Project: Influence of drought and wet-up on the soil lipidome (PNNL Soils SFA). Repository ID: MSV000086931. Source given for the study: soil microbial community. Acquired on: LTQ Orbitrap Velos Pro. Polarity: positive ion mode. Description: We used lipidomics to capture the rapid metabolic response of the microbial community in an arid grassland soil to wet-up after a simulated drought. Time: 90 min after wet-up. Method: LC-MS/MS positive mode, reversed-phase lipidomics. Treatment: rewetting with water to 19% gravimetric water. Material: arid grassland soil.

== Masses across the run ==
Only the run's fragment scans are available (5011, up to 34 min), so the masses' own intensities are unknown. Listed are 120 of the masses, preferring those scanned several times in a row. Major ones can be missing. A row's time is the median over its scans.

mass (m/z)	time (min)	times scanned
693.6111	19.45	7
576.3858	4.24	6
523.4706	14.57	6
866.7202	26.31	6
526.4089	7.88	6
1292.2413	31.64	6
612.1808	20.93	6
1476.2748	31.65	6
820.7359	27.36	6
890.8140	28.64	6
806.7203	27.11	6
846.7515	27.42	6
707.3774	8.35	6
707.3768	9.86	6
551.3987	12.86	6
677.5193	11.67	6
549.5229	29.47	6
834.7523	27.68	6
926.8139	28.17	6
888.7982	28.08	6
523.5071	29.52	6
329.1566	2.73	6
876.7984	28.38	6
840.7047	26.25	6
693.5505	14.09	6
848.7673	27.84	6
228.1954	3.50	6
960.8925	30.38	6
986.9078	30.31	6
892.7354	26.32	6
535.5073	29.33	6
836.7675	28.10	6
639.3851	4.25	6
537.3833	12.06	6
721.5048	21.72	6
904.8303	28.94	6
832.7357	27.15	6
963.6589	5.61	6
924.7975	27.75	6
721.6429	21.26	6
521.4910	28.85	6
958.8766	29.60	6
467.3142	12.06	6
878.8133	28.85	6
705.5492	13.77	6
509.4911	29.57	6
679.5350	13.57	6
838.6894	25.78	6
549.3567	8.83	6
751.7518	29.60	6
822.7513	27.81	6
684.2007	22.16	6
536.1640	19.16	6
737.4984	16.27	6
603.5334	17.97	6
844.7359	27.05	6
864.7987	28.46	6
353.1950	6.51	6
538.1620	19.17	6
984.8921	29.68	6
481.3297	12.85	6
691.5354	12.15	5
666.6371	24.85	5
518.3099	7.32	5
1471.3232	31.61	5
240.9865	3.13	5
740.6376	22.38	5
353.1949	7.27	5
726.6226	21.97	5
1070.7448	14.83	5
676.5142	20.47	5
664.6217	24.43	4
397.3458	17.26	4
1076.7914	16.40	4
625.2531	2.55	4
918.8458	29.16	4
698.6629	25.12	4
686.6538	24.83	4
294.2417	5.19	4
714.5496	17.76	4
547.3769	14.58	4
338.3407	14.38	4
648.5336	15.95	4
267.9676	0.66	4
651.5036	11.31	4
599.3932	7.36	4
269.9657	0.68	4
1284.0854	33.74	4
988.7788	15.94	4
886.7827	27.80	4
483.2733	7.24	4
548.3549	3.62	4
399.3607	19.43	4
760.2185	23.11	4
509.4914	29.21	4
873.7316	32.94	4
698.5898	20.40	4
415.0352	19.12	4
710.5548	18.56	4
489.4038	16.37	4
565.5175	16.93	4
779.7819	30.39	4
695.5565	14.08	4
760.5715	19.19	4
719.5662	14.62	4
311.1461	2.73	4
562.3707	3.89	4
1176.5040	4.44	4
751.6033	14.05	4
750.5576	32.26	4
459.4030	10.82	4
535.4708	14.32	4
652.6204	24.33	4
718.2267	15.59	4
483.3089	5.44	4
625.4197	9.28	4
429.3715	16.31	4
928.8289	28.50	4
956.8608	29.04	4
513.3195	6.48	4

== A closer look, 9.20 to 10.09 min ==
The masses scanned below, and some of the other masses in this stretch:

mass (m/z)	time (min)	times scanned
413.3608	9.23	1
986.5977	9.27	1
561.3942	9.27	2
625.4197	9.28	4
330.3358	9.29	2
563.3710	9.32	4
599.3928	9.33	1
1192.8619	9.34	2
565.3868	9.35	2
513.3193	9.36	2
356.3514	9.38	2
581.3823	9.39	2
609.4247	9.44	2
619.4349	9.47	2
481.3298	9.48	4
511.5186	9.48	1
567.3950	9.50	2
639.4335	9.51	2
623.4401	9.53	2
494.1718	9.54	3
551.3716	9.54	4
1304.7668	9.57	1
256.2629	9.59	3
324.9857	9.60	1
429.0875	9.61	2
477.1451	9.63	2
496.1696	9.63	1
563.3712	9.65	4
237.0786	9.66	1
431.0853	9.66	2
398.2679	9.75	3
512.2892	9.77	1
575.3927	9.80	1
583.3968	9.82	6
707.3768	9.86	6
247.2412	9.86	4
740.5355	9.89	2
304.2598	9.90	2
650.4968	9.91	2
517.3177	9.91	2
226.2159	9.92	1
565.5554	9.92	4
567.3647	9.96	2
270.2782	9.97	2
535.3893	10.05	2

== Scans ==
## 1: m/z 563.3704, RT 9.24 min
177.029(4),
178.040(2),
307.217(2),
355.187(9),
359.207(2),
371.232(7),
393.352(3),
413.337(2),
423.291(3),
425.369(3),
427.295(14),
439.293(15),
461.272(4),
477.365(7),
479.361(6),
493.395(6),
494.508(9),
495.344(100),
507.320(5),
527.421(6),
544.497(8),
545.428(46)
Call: Best ion formula, uncertain: C36H51O5+. Another ion of the same compound would help confirm this.
Peaks:
  495.344 = C32H47O4+ (loss of C4H4O)

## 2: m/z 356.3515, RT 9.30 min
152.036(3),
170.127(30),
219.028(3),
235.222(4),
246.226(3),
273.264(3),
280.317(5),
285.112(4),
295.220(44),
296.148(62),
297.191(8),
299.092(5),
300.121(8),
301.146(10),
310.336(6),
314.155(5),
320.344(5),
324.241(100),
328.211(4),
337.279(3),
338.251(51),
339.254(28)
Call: Best ion formula, uncertain: C22H46NO2+. Much of the strong signal is not assigned to this ion.

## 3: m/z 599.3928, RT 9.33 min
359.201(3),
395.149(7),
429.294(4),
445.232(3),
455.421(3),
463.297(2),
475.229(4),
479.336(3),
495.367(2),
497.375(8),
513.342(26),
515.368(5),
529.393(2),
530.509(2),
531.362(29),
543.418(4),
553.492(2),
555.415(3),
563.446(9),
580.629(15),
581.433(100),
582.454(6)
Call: Best ion formula, uncertain: C36H55O7+. This scan alone may not settle the call. Much of the strong signal is not assigned to this ion.

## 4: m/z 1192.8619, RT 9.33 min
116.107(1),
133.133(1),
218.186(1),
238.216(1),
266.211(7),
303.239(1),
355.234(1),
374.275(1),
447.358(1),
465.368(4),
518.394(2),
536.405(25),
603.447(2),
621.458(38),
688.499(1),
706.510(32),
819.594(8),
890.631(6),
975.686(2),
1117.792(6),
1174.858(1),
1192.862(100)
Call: Ion C61H114N11O12+, likely [M+H]+ of C61H113N11O12; structure open.

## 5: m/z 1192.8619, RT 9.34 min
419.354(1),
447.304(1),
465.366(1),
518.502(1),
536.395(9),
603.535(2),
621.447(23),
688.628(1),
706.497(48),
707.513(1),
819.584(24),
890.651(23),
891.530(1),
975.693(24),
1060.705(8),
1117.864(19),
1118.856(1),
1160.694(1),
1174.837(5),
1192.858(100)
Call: Ion C61H114N11O12+, likely [M+H]+ of C61H113N11O12; structure open. This scan alone may not settle the call.
Peaks:
  1192.858 = precursor
  1117.864 = C60H113N10O9+ (loss of CHNO3)
Chance of each structure for C61H113N11O12 [M+H]+:
  CCCCCCCCC(C)C(=O)N1CCCC1C(=O)NC(CC(C)CC(O)CCCC)C(=O)NC(C)C(=O)NC(C)(C)C(=O)NC(C)(C)C(=O)NC(C(=O)NC(C)C(=O)NC(C)(C)C(=O)NC(C)(C)C(=O)NC(C)CN(C)CCO)C(C)CC (in silico): 0.13
  something else: 0.87

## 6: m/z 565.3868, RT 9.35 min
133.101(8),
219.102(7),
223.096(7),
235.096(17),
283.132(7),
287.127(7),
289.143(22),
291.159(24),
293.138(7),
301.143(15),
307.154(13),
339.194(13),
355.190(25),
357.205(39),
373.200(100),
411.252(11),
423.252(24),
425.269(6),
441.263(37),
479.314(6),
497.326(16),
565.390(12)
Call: Best ion formula, uncertain: C36H53O5+. Likely class: Prenol lipids.
Peaks:
  565.390 = precursor
  497.326 = C31H45O5+ (loss of C5H8)
  479.314 = C31H43O4+ (loss of C5H10O)
  441.263 = C27H37O5+
  425.269 = C27H37O4+
  423.252 = C27H35O4+
  411.252 = C26H35O4+
  373.200 = C22H29O5+
  357.205 = C22H29O4+
  355.190 = C22H27O4+
  339.194 = C22H27O3+
  307.154 = C17H23O5+
  301.143 = C18H21O4+
  293.138 = C16H21O5+
  291.159 = C17H23O4+
  289.143 = C17H21O4+
  287.127 = C17H19O4+
  283.132 = C18H19O3+
  235.096 = C13H15O4+
  223.096 = C12H15O4+
  219.102 = C13H15O3+
  133.101 = C10H13+

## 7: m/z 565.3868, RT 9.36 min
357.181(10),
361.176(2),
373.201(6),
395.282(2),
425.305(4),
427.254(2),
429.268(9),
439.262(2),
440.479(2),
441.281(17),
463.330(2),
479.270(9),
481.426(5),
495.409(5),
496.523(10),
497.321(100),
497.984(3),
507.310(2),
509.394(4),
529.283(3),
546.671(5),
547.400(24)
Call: Best ion formula, uncertain: C36H53O5+. This scan alone may not settle the call. Much of the strong signal is not assigned to this ion.

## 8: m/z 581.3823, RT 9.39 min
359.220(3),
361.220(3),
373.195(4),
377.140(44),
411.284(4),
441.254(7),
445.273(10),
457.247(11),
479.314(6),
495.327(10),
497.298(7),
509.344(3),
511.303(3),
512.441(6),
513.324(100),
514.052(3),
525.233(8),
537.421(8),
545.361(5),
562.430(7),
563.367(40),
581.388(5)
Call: Best ion formula, uncertain: C36H53O6+. This scan alone may not settle the call.

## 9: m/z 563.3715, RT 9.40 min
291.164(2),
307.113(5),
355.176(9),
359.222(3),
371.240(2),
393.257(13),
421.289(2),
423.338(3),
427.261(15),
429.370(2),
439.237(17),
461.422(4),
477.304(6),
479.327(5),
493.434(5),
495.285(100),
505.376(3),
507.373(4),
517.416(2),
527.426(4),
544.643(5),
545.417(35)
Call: Best ion formula, uncertain: C36H51O5+. Another ion of the same compound would help confirm this. Much of the strong signal is not assigned to this ion.

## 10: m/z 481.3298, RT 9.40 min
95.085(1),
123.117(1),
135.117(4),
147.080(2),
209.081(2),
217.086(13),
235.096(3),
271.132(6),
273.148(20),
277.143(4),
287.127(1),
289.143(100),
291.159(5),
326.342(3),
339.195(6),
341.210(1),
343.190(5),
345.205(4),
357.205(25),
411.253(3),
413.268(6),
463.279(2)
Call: Candidate ion formulas, none certain: C31H45O4+ 0.90. Top candidate: [M+H]+ of C31H44O4. Assuming C31H45O4+: fragments: 413.268 C26H37O4+, 357.205 C22H29O4+, 345.205 C21H29O4+, 343.190 C21H27O4+, 339.195 C22H27O3+, 291.159 C17H23O4+, 289.143 C17H21O4+, 273.148 C17H21O3+, 271.132 C17H19O3+, 217.086 C13H13O3+.

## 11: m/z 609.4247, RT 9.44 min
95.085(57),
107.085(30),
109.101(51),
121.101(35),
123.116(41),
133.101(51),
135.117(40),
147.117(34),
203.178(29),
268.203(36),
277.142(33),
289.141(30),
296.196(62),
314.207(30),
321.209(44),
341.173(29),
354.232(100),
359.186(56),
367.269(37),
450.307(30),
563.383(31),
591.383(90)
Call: Losses from the precursor: C2H6O to 563.383. Small ions: 147.117 C11H15+, 135.117 C10H15+, 133.101 C10H13+, 123.116 C9H15+, 121.101 C9H13+, 109.101 C8H13+, 107.085 C8H11+, 95.085 C7H11+.

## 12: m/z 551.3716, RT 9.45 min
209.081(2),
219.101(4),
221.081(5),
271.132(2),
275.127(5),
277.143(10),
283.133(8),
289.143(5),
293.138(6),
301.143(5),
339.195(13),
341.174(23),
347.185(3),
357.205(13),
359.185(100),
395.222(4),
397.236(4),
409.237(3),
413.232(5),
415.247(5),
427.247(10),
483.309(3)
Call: Ion C35H51O5+, likely [M+H]+ of C35H50O5; structure open. Likely class: Prenol lipids.
Peaks:
  427.247 = C26H35O5+
  415.247 = C25H35O5+
  413.232 = C25H33O5+
  397.236 = C25H33O4+
  359.185 = C21H27O5+
  357.205 = C22H29O4+
  341.174 = C21H25O4+
  339.195 = C22H27O3+
  301.143 = C18H21O4+
  293.138 = C16H21O5+
  289.143 = C17H21O4+
  283.133 = C18H19O3+
  277.143 = C16H21O4+
  275.127 = C16H19O4+
  221.081 = C12H13O4+
  219.101 = C13H15O3+

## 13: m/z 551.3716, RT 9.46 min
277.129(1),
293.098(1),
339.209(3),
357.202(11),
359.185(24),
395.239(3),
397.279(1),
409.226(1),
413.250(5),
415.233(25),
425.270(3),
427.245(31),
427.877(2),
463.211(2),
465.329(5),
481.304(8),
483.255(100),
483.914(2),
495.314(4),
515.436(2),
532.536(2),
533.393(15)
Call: Best ion formula, uncertain: C35H51O5+. This scan alone may not settle the call. Much of the strong signal is not assigned to this ion.

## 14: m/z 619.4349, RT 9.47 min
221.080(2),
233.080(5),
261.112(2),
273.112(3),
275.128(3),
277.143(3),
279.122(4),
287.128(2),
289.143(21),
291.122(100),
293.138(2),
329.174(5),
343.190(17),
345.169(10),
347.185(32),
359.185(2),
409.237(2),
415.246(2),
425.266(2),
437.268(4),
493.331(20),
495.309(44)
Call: Candidate ion formulas, none certain: C40H59O5+ 0.38.

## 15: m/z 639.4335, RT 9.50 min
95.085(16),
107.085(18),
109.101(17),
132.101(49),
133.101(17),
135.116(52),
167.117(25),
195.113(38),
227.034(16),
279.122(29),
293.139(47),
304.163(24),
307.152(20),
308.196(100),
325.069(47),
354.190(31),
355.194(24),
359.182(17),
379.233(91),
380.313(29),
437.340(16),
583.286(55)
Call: Small ions: 167.117 C9H15N2O+, 135.116 C10H15+, 133.101 C10H13+, 132.101 C6H14NO2+, 109.101 C8H13+, 107.085 C8H11+, 95.085 C7H11+.

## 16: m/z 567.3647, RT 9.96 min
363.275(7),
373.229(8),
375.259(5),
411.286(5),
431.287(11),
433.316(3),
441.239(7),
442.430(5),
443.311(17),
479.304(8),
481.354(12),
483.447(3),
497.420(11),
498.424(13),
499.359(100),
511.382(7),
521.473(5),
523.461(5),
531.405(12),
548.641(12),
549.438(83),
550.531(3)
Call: Best ion formula, uncertain: C35H51O6+. This scan alone may not settle the call. Much of the strong signal is not assigned to this ion.

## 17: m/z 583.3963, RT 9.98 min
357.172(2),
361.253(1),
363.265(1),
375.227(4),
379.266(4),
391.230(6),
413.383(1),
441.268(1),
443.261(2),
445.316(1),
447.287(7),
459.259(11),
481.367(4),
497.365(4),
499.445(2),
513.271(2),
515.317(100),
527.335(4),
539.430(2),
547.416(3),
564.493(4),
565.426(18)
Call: The ion is C36H55O6+. This scan alone may not settle the call. Much of the strong signal is not assigned to this ion.

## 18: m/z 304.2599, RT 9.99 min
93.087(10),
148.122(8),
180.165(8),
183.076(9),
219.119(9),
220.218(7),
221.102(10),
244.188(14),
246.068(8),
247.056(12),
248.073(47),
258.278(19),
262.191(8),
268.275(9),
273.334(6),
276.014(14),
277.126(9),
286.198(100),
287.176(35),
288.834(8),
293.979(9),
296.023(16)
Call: Best ion formula, uncertain: C18H35NNaO+. Another ion of the same compound would help confirm this. Much of the strong signal is not assigned to this ion.

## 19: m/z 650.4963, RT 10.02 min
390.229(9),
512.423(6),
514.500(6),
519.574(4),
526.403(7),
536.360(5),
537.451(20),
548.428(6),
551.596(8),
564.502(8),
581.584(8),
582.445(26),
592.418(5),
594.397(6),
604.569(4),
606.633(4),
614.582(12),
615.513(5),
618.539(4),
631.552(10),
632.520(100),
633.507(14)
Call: Best ion formula, uncertain: C38H68NO7+.

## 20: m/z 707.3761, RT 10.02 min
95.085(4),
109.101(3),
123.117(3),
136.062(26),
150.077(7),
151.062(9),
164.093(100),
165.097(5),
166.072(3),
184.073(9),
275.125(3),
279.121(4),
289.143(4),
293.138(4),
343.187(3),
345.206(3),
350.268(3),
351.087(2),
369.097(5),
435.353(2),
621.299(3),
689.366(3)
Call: Small ions: 164.093 C7H10N5+, 150.077 C6H8N5+, 136.062 C5H6N5+. Commonly read as 136.062 (protonated adenine), though other structures fit.

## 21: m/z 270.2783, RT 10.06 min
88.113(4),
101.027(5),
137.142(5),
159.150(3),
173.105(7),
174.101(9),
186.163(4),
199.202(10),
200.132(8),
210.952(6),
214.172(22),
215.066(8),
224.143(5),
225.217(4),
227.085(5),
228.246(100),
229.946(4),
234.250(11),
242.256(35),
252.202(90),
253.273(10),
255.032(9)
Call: Best ion formula, uncertain: C17H36NO+. This scan alone may not settle the call. Much of the strong signal is not assigned to this ion.

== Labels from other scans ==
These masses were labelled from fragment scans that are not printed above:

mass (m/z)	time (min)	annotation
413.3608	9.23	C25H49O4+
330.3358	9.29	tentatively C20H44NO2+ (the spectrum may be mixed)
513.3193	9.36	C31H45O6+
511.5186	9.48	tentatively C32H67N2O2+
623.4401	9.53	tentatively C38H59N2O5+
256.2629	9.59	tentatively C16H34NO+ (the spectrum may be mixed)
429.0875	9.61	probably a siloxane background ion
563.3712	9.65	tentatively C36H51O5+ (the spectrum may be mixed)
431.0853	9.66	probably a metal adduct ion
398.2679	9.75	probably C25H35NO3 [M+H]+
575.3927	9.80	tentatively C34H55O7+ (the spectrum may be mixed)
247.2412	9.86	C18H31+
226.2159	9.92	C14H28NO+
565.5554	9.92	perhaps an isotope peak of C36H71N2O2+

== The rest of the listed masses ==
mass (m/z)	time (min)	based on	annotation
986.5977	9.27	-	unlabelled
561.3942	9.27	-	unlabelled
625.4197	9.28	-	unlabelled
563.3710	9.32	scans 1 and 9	tentatively C36H51O5+
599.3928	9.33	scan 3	tentatively C36H55O7+ (the spectrum may be mixed)
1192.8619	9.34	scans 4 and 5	probably C61H113N11O12 [M+H]+
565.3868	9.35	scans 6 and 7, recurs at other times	tentatively C36H53O5+ (perhaps background, or a peak's tail)
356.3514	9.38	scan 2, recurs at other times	tentatively C22H46NO2+ (the spectrum may be mixed) (perhaps background, or a peak's tail)
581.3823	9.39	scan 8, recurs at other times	tentatively C36H53O6+ (perhaps background, or a peak's tail)
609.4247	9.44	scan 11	unlabelled
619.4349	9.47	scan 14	unlabelled
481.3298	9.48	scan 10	unlabelled
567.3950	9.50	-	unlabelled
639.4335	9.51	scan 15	unlabelled
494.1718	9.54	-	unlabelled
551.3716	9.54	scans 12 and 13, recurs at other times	probably C35H50O5 [M+H]+ (perhaps background, or a peak's tail)
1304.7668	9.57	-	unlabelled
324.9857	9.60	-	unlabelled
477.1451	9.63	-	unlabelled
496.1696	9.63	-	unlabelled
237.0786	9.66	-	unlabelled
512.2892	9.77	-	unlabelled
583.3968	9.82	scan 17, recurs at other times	probably C36H55O6+ (the spectrum may be mixed) (perhaps background, or a peak's tail)
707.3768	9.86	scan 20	unlabelled
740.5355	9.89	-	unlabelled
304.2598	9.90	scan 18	tentatively C18H35NNaO+ (the spectrum may be mixed)
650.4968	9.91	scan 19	tentatively C38H68NO7+
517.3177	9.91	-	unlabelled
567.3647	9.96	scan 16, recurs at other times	tentatively C35H51O6+ (the spectrum may be mixed) (perhaps background, or a peak's tail)
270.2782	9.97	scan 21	tentatively C17H36NO+ (the spectrum may be mixed)
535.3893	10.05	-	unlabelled